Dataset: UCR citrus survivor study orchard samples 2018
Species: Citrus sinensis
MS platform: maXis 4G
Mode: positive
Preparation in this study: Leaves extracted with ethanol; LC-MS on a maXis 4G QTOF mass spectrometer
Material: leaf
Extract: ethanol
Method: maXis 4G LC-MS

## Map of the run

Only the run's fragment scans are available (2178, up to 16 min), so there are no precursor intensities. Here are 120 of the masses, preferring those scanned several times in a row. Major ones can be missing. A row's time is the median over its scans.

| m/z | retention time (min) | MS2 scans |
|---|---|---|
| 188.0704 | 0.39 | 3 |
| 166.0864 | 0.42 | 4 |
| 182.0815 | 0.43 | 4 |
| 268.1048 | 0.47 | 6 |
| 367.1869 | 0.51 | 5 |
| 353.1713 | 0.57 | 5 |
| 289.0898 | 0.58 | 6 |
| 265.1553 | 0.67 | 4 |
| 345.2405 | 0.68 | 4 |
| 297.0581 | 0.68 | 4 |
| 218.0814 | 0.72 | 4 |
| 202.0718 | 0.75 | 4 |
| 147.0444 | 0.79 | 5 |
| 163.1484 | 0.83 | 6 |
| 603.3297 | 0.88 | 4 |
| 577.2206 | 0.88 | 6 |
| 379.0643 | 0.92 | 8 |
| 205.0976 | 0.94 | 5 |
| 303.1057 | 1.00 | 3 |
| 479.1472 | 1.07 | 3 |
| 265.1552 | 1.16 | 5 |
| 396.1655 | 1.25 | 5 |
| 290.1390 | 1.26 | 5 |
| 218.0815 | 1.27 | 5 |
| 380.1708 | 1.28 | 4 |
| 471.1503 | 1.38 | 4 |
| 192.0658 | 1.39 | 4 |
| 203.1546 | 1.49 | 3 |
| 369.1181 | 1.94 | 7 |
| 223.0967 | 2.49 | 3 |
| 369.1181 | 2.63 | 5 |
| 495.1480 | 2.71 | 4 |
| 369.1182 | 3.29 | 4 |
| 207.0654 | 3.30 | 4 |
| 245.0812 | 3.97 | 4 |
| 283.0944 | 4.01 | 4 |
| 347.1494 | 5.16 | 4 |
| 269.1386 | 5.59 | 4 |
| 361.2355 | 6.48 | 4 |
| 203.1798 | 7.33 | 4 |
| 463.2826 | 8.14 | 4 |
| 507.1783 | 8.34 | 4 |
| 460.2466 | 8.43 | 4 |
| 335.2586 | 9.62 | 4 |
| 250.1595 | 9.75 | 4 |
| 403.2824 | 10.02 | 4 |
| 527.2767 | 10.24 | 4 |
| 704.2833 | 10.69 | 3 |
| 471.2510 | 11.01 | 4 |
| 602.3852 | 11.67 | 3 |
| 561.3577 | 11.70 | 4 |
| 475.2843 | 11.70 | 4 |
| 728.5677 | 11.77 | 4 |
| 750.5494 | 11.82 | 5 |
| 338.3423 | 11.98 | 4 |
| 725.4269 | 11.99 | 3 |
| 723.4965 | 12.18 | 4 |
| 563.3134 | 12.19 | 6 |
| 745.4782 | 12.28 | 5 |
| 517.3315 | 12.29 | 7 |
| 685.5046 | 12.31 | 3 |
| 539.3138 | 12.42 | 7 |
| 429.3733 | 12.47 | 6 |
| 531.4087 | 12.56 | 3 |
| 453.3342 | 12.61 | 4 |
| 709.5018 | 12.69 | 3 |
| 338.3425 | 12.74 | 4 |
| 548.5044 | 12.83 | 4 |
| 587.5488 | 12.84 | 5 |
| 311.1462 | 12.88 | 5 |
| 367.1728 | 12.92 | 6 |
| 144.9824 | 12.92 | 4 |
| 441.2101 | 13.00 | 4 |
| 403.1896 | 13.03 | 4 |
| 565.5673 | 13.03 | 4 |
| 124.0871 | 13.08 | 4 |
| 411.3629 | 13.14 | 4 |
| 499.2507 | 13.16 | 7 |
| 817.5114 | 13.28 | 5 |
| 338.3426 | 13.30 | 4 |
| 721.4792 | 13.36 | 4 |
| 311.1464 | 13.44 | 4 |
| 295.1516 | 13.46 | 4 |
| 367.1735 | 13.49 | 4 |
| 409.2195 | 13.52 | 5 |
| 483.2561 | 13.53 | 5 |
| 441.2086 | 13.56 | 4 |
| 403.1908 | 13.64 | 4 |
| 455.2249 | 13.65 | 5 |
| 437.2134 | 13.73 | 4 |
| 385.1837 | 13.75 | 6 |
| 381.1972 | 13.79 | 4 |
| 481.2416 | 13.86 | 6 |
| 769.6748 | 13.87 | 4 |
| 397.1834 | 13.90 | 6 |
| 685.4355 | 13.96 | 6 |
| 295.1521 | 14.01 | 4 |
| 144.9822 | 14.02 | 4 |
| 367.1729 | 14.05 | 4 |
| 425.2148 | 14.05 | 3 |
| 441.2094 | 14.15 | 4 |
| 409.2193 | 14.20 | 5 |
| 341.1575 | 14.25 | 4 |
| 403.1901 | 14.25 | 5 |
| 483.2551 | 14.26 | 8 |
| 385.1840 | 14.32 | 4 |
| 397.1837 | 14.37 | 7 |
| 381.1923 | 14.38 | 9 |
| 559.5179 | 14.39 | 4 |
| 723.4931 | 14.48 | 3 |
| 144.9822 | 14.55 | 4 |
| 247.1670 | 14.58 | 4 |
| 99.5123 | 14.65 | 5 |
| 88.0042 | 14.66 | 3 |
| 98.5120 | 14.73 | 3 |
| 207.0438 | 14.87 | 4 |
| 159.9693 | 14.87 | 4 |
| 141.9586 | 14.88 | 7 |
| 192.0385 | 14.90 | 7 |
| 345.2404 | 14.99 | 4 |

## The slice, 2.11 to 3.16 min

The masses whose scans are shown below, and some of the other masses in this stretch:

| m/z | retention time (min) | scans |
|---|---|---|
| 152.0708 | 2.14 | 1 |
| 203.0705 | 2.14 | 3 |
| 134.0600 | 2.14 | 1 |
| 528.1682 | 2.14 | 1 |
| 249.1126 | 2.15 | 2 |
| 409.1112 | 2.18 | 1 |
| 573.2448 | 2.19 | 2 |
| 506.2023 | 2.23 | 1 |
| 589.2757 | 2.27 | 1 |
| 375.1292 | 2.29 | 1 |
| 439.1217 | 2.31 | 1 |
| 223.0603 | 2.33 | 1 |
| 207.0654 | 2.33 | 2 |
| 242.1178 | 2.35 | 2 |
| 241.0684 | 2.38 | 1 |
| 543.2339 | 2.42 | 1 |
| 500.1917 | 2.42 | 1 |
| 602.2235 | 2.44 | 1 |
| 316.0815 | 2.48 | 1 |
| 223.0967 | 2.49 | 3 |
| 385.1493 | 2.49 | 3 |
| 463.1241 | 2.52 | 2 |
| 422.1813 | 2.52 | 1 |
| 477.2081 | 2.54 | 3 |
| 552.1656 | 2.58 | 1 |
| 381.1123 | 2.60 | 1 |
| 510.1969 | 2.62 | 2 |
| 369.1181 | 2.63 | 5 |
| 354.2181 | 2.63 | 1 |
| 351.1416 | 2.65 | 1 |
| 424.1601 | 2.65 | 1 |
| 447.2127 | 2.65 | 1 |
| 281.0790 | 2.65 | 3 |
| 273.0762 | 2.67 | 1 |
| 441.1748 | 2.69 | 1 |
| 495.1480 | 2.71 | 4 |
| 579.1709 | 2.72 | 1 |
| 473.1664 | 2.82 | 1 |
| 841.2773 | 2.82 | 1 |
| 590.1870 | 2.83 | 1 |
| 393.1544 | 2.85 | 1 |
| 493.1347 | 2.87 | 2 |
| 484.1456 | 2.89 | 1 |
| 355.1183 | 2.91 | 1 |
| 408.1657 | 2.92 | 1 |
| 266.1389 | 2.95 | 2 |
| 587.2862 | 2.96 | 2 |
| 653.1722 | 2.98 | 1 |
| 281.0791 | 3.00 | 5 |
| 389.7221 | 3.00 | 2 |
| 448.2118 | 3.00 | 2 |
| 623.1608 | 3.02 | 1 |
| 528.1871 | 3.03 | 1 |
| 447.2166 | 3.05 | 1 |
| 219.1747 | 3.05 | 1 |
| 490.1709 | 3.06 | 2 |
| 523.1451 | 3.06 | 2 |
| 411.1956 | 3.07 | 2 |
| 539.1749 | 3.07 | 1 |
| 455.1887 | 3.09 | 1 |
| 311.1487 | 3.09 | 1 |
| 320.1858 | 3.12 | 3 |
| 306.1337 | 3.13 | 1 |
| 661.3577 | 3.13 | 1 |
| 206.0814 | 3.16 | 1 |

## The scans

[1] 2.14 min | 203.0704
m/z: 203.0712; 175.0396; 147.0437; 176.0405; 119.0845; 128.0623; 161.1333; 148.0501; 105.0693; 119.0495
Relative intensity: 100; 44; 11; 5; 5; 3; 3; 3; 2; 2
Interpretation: Likely formula C12H10O3 ([M+H]+, ion C12H11O3+). This scan alone may not settle the call. (p = 0.70).
Assigned peaks:
  203.0712: C12H11O3+ precursor
  175.0396: C10H7O3+ (loss of C2H4)
  147.0437: C9H7O2+ (loss of C3H4O)
  119.0495: C8H7O+ (loss of C4H4O2)
  105.0693: C8H9+ (loss of C4H2O3)

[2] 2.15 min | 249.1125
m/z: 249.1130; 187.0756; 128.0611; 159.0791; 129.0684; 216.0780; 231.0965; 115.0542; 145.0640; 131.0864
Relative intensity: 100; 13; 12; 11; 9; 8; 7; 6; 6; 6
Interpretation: Ion formula C14H17O4+; adduct and structure open. This scan alone may not settle the call.

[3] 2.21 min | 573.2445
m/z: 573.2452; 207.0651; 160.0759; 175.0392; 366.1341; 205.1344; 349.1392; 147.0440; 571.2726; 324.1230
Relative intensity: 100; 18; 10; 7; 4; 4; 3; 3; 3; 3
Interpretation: Likely formula C29H36N2O10 ([M+H]+, ion C29H37N2O10+). (p = 0.72).
Assigned peaks:
  573.2452: C29H37N2O10+ precursor
  366.1341: C21H20NO5+
  349.1392: C17H21N2O6+
  324.1230: C19H18NO4+
  207.0651: C11H11O4+
  205.1344: C12H17N2O+
  175.0392: C10H7O3+
  160.0759: C10H10NO+
  147.0440: C9H7O2+

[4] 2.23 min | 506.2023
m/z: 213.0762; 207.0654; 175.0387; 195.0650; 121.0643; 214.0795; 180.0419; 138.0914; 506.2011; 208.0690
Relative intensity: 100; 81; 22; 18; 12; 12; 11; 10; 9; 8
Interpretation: Tentative composition C25H32NO10+. (p = 0.51).
Assigned peaks:
  506.2011: C25H32NO10+ precursor
  213.0762: C10H13O5+
  207.0654: C11H11O4+
  195.0650: C10H11O4+
  180.0419: C9H8O4+•
  175.0387: C10H7O3+
  138.0914: C8H12NO+
  121.0643: C8H9O+

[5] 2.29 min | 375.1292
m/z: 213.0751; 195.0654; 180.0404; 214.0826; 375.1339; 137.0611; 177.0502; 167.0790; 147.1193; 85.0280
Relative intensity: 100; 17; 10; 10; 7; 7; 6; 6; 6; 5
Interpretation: Likely formula C16H22O10 ([M+H]+, ion C16H23O10+). (p = 0.81).
Assigned peaks:
  213.0751: C10H13O5+
  195.0654: C10H11O4+
  85.0280: C4H5O2+

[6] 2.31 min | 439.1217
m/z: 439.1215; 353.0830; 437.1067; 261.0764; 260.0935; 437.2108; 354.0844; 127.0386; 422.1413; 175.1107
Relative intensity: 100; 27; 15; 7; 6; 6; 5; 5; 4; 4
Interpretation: Likely formula C18H24O11 ([M+Na]+, ion C18H24NaO11+). (p = 0.90). Class: Tannins. This scan alone may not settle the call.
Structure candidates for C18H24O11 [M+Na]+, most likely first:
  COc1cc(C(=O)OCC2OC(OC(C)(C)C(=O)O)C(O)C(O)C2O)ccc1O (in silico) 0.17
  not listed 0.83
Assigned peaks:
  439.1215: C18H24NaO11+ precursor
  353.0830: C14H18NaO9+ (loss of C4H6O2)
  261.0764: C14H13O5+
  127.0386: C6H7O3+

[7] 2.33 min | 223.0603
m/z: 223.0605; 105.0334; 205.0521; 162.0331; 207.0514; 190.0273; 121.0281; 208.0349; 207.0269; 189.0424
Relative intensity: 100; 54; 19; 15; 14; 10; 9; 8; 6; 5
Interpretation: Ion formula C11H11O5+; adduct and structure open.

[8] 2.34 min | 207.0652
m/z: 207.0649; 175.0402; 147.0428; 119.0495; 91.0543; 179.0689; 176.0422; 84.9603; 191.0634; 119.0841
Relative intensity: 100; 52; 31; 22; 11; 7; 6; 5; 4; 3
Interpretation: Ion formula C11H11O4+; adduct and structure open. This scan alone may not settle the call.

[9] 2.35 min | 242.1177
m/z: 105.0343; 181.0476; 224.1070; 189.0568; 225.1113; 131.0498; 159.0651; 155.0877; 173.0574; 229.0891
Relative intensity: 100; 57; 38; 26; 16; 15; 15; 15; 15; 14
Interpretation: Likely formula C15H15NO2 ([M+H]+, ion C15H16NO2+).

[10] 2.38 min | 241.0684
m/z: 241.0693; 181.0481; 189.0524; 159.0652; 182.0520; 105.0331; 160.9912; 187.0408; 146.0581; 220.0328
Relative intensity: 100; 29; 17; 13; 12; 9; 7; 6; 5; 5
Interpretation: Tentatively triacetin, CC(=O)OCC(COC(C)=O)OC(C)=O (C9H14O6, [M+Na]+).

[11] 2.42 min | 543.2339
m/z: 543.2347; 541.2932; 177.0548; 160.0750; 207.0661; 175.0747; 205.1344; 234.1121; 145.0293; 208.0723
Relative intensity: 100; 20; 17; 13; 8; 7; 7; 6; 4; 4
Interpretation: Tentative composition C28H35N2O9+. This scan alone may not settle the call. (p = 0.75).
Assigned peaks:
  543.2347: C28H35N2O9+ precursor
  234.1121: C13H16NO3+
  207.0661: C11H11O4+
  205.1344: C12H17N2O+
  177.0548: C10H9O3+
  175.0747: C11H11O2+
  160.0750: C10H10NO+
  145.0293: C9H5O2+

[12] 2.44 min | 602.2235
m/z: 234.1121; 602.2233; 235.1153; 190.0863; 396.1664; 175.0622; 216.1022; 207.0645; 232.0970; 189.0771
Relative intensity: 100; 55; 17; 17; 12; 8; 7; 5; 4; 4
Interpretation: Tentative composition C30H36NO12+. (p = 0.65).
Assigned peaks:
  602.2233: C30H36NO12+ precursor
  396.1664: C19H26NO8+
  234.1121: C13H16NO3+
  232.0970: C13H14NO3+
  216.1022: C13H14NO2+
  207.0645: C11H11O4+
  190.0863: C11H12NO2+

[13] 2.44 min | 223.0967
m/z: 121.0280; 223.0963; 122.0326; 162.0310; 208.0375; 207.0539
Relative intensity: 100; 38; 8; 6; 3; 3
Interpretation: Likely formula C12H14O4 ([M+H]+, ion C12H15O4+). This scan alone may not settle the call. (p = 0.91).
Assigned peaks:
  223.0963: C12H15O4+ precursor
  121.0280: C7H5O2+

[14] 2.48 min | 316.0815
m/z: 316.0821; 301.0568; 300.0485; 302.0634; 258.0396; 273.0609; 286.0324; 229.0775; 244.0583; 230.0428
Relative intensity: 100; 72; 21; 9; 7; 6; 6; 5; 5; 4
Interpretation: Tentative composition C16H14NO6+. This scan alone may not settle the call.

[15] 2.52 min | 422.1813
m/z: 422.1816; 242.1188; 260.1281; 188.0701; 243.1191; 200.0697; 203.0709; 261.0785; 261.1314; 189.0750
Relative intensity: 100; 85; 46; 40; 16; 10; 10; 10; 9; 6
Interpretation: Ion formula C21H28NO8+; adduct and structure open. This scan alone may not settle the call.

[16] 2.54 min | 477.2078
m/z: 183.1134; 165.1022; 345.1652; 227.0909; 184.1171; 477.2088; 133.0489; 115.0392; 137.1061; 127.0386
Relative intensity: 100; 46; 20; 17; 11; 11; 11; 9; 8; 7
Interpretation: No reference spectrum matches. No formula scored well. Neutral losses: C5H8O4 to 345.1652. By mass alone: 165.1022 C9H13N2O+, 127.0386 C6H7O3+, 115.0392 C5H7O3+.

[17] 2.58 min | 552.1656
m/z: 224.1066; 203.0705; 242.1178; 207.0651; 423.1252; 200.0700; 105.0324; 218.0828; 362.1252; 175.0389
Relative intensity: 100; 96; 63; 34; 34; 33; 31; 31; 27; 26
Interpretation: Tentative composition C24H30N3O10S+. (p = 0.72).
Structure candidates for C24H29N3O10S [M+H]+, most likely first:
  CC1(C)Oc2ccc3ccc(=O)oc3c2C(SCC(NC(=O)CCC(N)C(=O)O)C(=O)NCC(=O)O)C1O (in silico) 0.12
  not listed 0.88
Assigned peaks:
  423.1252: C22H21N3O4S+•
  207.0651: C11H11O4+
  203.0705: C12H11O3+
  175.0389: C10H7O3+
  105.0324: C5H3N3+•

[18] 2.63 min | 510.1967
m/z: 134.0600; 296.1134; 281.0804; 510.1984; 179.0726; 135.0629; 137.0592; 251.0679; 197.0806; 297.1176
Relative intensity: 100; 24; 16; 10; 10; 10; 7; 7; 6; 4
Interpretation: Tentative composition C24H32NO11+. (p = 0.70).
Assigned peaks:
  510.1984: C24H32NO11+ precursor
  296.1134: C14H18NO6+
  197.0806: C10H13O4+
  137.0592: C8H9O2+
  134.0600: C8H8NO+

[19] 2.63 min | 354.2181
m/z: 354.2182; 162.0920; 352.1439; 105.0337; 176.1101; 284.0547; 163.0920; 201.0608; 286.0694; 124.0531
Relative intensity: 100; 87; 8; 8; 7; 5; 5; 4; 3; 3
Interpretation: Likely formula C21H27N3O2 ([M+H]+, ion C21H28N3O2+). (p = 0.83). Class: Benzene and substituted derivatives.
Structure candidates for C21H27N3O2 [M+H]+, most likely first:
  N-[4-(3-benzamidopropylamino)butyl]benzamide, O=C(NCCCCNCCCNC(=O)c1ccccc1)c1ccccc1 0.38
  N-[4-[3-aminopropyl(benzoyl)amino]butyl]benzamide, NCCCN(CCCCNC(=O)c1ccccc1)C(=O)c1ccccc1 0.19
  CN(CCCN=Cc1ccccc1O)CCCN=Cc1ccccc1O 0.03
  not listed 0.40
Assigned peaks:
  354.2182: C21H28N3O2+ precursor
  162.0920: C10H12NO+
  105.0337: C7H5O+

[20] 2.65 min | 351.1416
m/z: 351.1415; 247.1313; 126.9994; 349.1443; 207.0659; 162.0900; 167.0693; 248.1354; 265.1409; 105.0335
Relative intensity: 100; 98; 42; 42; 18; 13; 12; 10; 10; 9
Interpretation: Tentative composition C16H24NaO7+. (p = 0.83).
Assigned peaks:
  351.1415: C16H24NaO7+ precursor
  265.1409: C13H22NaO4+ (loss of C3H2O3)
  247.1313: C13H20NaO3+
  207.0659: C11H11O4+
  167.0693: C9H11O3+
  126.9994: C3H4NaO4+
  105.0335: C7H5O+

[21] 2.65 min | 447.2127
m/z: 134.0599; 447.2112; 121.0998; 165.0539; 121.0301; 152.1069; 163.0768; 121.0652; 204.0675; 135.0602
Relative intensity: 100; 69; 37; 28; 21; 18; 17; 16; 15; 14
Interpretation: Likely formula C23H30N2O7 ([M+H]+, ion C23H31N2O7+). (p = 0.90). Class: Benzene and substituted derivatives. This scan alone may not settle the call.
Structure candidates for C23H30N2O7 [M+H]+, most likely first:
  CNCCc1ccc(OC2OC(COC(=O)c3ccccc3NC)C(O)C(O)C2O)cc1 (in silico) 0.16
  not listed 0.84
Assigned peaks:
  204.0675: C14H8N2+•
  165.0539: C9H9O3+
  152.1069: C9H14NO+
  134.0599: C8H8NO+
  121.0652: C8H9O+

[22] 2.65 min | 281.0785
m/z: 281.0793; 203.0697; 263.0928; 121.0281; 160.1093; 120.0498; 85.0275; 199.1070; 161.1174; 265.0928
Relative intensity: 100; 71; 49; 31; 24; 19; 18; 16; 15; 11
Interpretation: Tentative composition C15H14NaO4+.

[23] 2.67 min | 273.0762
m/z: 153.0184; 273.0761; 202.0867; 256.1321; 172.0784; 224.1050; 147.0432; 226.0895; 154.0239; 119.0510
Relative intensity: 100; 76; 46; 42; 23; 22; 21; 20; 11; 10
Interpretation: [M+H]+ of C15H12O5; a weak lead is naringenin, O=C1CC(c2ccc(O)cc2)Oc2cc(O)cc(O)c21 or something close to it.

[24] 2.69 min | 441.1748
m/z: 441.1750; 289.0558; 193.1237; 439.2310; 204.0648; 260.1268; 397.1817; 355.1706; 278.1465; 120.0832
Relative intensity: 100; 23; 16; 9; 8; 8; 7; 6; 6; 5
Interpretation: Tentative composition C19H30NaO10+. This scan alone may not settle the call.

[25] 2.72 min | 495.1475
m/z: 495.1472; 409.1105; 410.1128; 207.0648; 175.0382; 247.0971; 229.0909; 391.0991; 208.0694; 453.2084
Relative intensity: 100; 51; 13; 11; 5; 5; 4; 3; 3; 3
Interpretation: Likely COc1cc(C=CC(=O)OCC2OC(OC(C)(C)C(=O)O)C(O)C(O)C2O)cc(OC)c1O or a close isomer (C21H28O12, [M+Na]+). (p = 0.71). Class: Cinnamic acids and derivatives.
Assigned peaks:
  495.1472: C21H28NaO12+ precursor
  409.1105: C17H22NaO10+ (loss of C4H6O2)
  391.0991: C17H20NaO9+
  247.0971: C14H15O4+
  229.0909: C7H17O8+
  207.0648: C11H11O4+
  175.0382: C10H7O3+

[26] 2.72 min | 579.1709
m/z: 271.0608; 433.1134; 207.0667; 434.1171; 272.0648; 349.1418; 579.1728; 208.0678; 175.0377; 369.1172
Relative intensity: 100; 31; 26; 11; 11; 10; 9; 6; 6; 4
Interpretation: [M+H]+ of C27H30O14; a weak lead is Isorhoifolin, CC1OC(OCC2OC(Oc3cc(O)c4c(=O)cc(-c5ccc(O)cc5)oc4c3)C(O)C(O)C2O)C(O)C(O)C1O or something close to it. (p = 0.65).
Assigned peaks:
  579.1728: C27H31O14+ precursor
  433.1134: C21H21O10+
  369.1172: C17H21O9+
  271.0608: C15H11O5+

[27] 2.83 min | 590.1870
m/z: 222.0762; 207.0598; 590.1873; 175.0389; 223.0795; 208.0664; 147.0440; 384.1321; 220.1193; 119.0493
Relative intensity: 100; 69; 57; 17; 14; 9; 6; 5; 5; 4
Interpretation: Likely formula C28H31NO13 ([M+H]+, ion C28H32NO13+). (p = 0.90).
Assigned peaks:
  590.1873: C28H32NO13+ precursor
  222.0762: C11H12NO4+
  175.0389: C10H7O3+
  147.0440: C9H7O2+
  119.0493: C8H7O+

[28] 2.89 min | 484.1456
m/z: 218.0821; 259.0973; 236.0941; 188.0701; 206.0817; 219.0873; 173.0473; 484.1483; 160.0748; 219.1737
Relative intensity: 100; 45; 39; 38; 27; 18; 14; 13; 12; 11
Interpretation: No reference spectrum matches. No formula scored well.

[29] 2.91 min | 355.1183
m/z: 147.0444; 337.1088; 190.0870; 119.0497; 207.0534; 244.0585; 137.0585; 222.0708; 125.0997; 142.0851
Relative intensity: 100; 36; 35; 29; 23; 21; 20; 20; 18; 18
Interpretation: Likely formula C20H18O6 ([M+H]+, ion C20H19O6+). Some main peaks are unassigned, so the spectrum may be mixed.

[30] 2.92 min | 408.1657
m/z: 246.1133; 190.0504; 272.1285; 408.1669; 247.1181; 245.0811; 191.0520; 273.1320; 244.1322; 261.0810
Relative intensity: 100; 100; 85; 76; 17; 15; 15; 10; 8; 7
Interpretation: Likely formula C20H25NO8 ([M+H]+, ion C20H26NO8+). (p = 0.74).
Assigned peaks:
  408.1669: C20H26NO8+ precursor
  272.1285: C16H18NO3+
  246.1133: C14H16NO3+
  245.0811: C14H13O4+
  244.1322: C15H18NO2+
  190.0504: C10H8NO3+

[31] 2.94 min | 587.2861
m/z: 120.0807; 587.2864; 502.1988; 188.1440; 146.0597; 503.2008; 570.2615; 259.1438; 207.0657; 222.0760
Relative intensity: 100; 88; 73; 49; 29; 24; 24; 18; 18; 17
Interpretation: Likely formula C33H38N4O6 ([M+H]+, ion C33H39N4O6+). (p = 0.85). Class: Carboxylic acids and derivatives.
Assigned peaks:
  570.2615: C33H36N3O6+ (loss of NH3)
  502.1988: C28H28N3O6+ (loss of C5H11N)
  259.1438: C15H19N2O2+
  222.0760: C11H12NO4+
  188.1440: C13H18N+
  146.0597: C9H8NO+
  120.0807: C8H10N+

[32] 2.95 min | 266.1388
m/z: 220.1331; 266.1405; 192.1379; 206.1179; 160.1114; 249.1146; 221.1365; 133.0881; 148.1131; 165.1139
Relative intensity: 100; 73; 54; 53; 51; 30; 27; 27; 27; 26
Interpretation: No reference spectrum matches. Ranked ion formulas (unconfirmed): C14H20NO4+, score 0.91. If right, neutral C14H19NO4, [M+H]+. If C14H20NO4+: peaks explained: 220.1331 C13H18NO2+, 206.1179 C12H16NO2+, 192.1379 C12H18NO+, 160.1114 C11H14N+. Neutral losses: CH2O2 to 220.1331, C2H4O2 to 206.1179, C2H2O3 to 192.1379.

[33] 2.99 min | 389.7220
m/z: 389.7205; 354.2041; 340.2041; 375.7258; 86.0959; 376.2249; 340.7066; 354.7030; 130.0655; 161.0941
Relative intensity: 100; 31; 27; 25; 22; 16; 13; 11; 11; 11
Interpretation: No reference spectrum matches. No formula scored well. By mass alone: 130.0655 C9H8N+, 86.0959 C5H12N+.

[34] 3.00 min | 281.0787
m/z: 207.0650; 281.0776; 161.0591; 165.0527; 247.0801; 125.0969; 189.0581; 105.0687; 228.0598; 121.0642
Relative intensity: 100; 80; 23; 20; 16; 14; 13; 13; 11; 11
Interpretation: Tentative composition C15H14NaO4+. (p = 0.86).
Structure candidates for C15H14O4 [M+Na]+, most likely first:
  Yangonin, COc1ccc(C=Cc2cc(OC)cc(=O)o2)cc1 0.08
  O-Desmethylangolensin, CC(C(=O)c1ccc(O)cc1O)c1ccc(O)cc1 0.03
  not listed 0.89
Assigned peaks:
  281.0776: C15H14NaO4+ precursor
  207.0650: C11H11O4+ (loss of C4H3Na)
  165.0527: C7H10NaO3+
  161.0591: C10H9O2+
  121.0642: C8H9O+

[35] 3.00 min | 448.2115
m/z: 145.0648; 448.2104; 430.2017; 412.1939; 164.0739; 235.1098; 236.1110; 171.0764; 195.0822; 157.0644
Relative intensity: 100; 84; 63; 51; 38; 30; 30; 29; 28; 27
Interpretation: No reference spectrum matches. No formula scored well. By mass alone: 171.0764 C7H11N2O3+.

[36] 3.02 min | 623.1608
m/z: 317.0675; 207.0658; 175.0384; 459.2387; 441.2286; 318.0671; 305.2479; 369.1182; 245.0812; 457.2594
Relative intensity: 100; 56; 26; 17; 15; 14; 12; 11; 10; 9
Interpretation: Likely formula C28H30O16 ([M+H]+, ion C28H31O16+).

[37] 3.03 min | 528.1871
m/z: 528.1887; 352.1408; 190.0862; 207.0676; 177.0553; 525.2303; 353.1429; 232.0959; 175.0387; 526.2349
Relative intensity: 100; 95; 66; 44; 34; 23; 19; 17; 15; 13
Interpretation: Tentative composition C27H30NO10+.

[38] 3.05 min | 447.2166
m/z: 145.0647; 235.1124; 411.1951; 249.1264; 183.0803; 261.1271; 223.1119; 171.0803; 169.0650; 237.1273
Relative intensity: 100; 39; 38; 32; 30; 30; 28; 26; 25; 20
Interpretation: Tentative composition C28H31O5+. (p = 0.79).
Assigned peaks:
  411.1951: C28H27O3+ (loss of 2 H2O)
  261.1271: C19H17O+
  237.1273: C17H17O+
  235.1124: C17H15O+
  223.1119: C16H15O+
  183.0803: C13H11O+
  171.0803: C12H11O+
  169.0650: C12H9O+
  145.0647: C10H9O+

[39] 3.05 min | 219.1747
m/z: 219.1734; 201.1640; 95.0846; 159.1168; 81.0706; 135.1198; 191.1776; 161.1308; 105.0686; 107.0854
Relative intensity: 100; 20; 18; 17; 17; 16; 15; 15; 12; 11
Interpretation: Ion formula C15H23O+; adduct and structure open.

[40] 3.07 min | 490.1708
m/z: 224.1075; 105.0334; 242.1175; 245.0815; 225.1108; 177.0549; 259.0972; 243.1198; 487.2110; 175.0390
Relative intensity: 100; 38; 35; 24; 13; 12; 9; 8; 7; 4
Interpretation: Likely formula C24H27NO10 ([M+H]+, ion C24H28NO10+). (p = 0.79).
Structure candidates for C24H27NO10 [M+H]+, most likely first:
  O=C(O)CC(=O)OCC1OC(OC(CNC(=O)c2ccccc2)c2ccccc2)C(O)C(O)C1O (in silico) 0.22
  not listed 0.78
Assigned peaks:
  259.0972: C15H15O4+
  245.0815: C14H13O4+
  242.1175: C15H16NO2+
  224.1075: C15H14NO+
  177.0549: C10H9O3+
  175.0390: C10H7O3+
  105.0334: C7H5O+

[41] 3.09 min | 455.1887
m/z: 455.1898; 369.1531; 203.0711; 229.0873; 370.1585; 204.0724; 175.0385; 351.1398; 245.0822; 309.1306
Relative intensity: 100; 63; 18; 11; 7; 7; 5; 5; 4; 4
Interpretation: Likely formula C20H32O10 ([M+Na]+, ion C20H32NaO10+). (p = 0.75).
Assigned peaks:
  455.1898: C20H32NaO10+ precursor
  309.1306: C14H22NaO6+
  203.0711: C12H11O3+
  175.0385: C10H7O3+

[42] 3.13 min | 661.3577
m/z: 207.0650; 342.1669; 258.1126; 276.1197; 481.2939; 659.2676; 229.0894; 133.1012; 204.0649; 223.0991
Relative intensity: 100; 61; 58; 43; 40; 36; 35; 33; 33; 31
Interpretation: Tentative composition C36H53O11+. This scan alone may not settle the call.

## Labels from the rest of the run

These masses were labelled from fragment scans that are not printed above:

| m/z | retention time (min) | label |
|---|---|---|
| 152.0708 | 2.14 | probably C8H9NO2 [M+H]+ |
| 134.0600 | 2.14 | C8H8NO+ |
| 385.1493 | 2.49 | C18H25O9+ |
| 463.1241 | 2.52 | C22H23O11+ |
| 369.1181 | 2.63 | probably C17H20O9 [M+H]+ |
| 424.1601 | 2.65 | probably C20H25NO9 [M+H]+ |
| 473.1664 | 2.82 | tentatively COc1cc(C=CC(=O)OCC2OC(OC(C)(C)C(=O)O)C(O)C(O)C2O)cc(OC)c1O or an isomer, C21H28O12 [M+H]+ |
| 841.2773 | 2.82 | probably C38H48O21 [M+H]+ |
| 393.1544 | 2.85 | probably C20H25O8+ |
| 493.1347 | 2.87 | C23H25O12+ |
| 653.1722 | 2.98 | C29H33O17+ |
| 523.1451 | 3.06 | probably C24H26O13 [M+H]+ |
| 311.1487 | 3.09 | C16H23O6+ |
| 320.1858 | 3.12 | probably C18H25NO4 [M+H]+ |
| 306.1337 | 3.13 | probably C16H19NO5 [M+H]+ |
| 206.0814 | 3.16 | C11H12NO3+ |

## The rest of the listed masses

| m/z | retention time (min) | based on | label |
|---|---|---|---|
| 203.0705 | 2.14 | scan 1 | probably C12H10O3 [M+H]+ |
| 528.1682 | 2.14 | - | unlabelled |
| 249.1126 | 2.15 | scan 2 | probably C14H17O4+ |
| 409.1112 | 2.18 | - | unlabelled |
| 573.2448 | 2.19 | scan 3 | probably C29H36N2O10 [M+H]+ |
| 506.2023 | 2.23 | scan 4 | tentatively C25H32NO10+ |
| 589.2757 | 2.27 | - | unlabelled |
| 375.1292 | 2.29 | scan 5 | probably C16H22O10 [M+H]+ |
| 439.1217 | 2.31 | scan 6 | probably C18H24O11 [M+Na]+ |
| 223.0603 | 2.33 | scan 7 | probably C11H11O5+ |
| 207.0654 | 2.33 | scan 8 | probably C11H11O4+ |
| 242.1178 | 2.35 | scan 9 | probably C15H15NO2 [M+H]+ |
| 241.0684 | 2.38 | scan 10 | tentatively triacetin, C9H14O6 [M+Na]+ |
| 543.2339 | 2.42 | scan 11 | tentatively C28H35N2O9+ |
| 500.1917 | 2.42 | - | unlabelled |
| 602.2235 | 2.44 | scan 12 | tentatively C30H36NO12+ |
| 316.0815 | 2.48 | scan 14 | tentatively C16H14NO6+ |
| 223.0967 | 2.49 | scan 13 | probably C12H14O4 [M+H]+ |
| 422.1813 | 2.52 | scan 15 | probably C21H28NO8+ |
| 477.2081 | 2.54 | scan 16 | unlabelled |
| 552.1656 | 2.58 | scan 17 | tentatively C24H30N3O10S+ |
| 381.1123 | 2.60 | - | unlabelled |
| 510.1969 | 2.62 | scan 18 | tentatively C24H32NO11+ |
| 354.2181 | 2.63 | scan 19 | probably C21H27N3O2 [M+H]+ |
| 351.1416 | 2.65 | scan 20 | tentatively C16H24NaO7+ |
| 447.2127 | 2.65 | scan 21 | probably C23H30N2O7 [M+H]+ |
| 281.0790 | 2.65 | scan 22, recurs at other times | tentatively C15H14NaO4+ (perhaps background, or a peak's tail) |
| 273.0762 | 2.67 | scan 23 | tentatively naringenin or an isomer, C15H12O5 [M+H]+ |
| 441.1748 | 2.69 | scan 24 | tentatively C19H30NaO10+ |
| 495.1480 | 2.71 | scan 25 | likely COc1cc(C=CC(=O)OCC2OC(OC(C)(C)C(=O)O)C(O)C(O)C2O)cc(OC)c1O or an isomer, C21H28O12 [M+Na]+ |
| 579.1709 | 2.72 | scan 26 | tentatively Isorhoifolin or an isomer, C27H30O14 [M+H]+ |
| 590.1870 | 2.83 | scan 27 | probably C28H31NO13 [M+H]+ |
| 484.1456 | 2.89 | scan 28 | unlabelled |
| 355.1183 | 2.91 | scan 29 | probably C20H18O6 [M+H]+ (the spectrum may be mixed) |
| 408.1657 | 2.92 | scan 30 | probably C20H25NO8 [M+H]+ |
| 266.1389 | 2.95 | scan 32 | unlabelled |
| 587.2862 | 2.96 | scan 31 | probably C33H38N4O6 [M+H]+ |
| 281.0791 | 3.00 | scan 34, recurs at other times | tentatively C15H14NaO4+ (perhaps background, or a peak's tail) |
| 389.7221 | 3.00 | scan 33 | unlabelled |
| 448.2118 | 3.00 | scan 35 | unlabelled |
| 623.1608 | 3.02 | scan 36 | probably C28H30O16 [M+H]+ |
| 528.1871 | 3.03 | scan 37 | tentatively C27H30NO10+ |
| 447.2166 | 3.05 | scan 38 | tentatively C28H31O5+ |
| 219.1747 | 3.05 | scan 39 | probably C15H23O+ |
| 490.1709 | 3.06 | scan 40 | probably C24H27NO10 [M+H]+ |
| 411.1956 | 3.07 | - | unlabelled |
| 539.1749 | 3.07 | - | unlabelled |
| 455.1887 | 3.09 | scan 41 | probably C20H32O10 [M+Na]+ |
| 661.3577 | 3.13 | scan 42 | tentatively C36H53O11+ |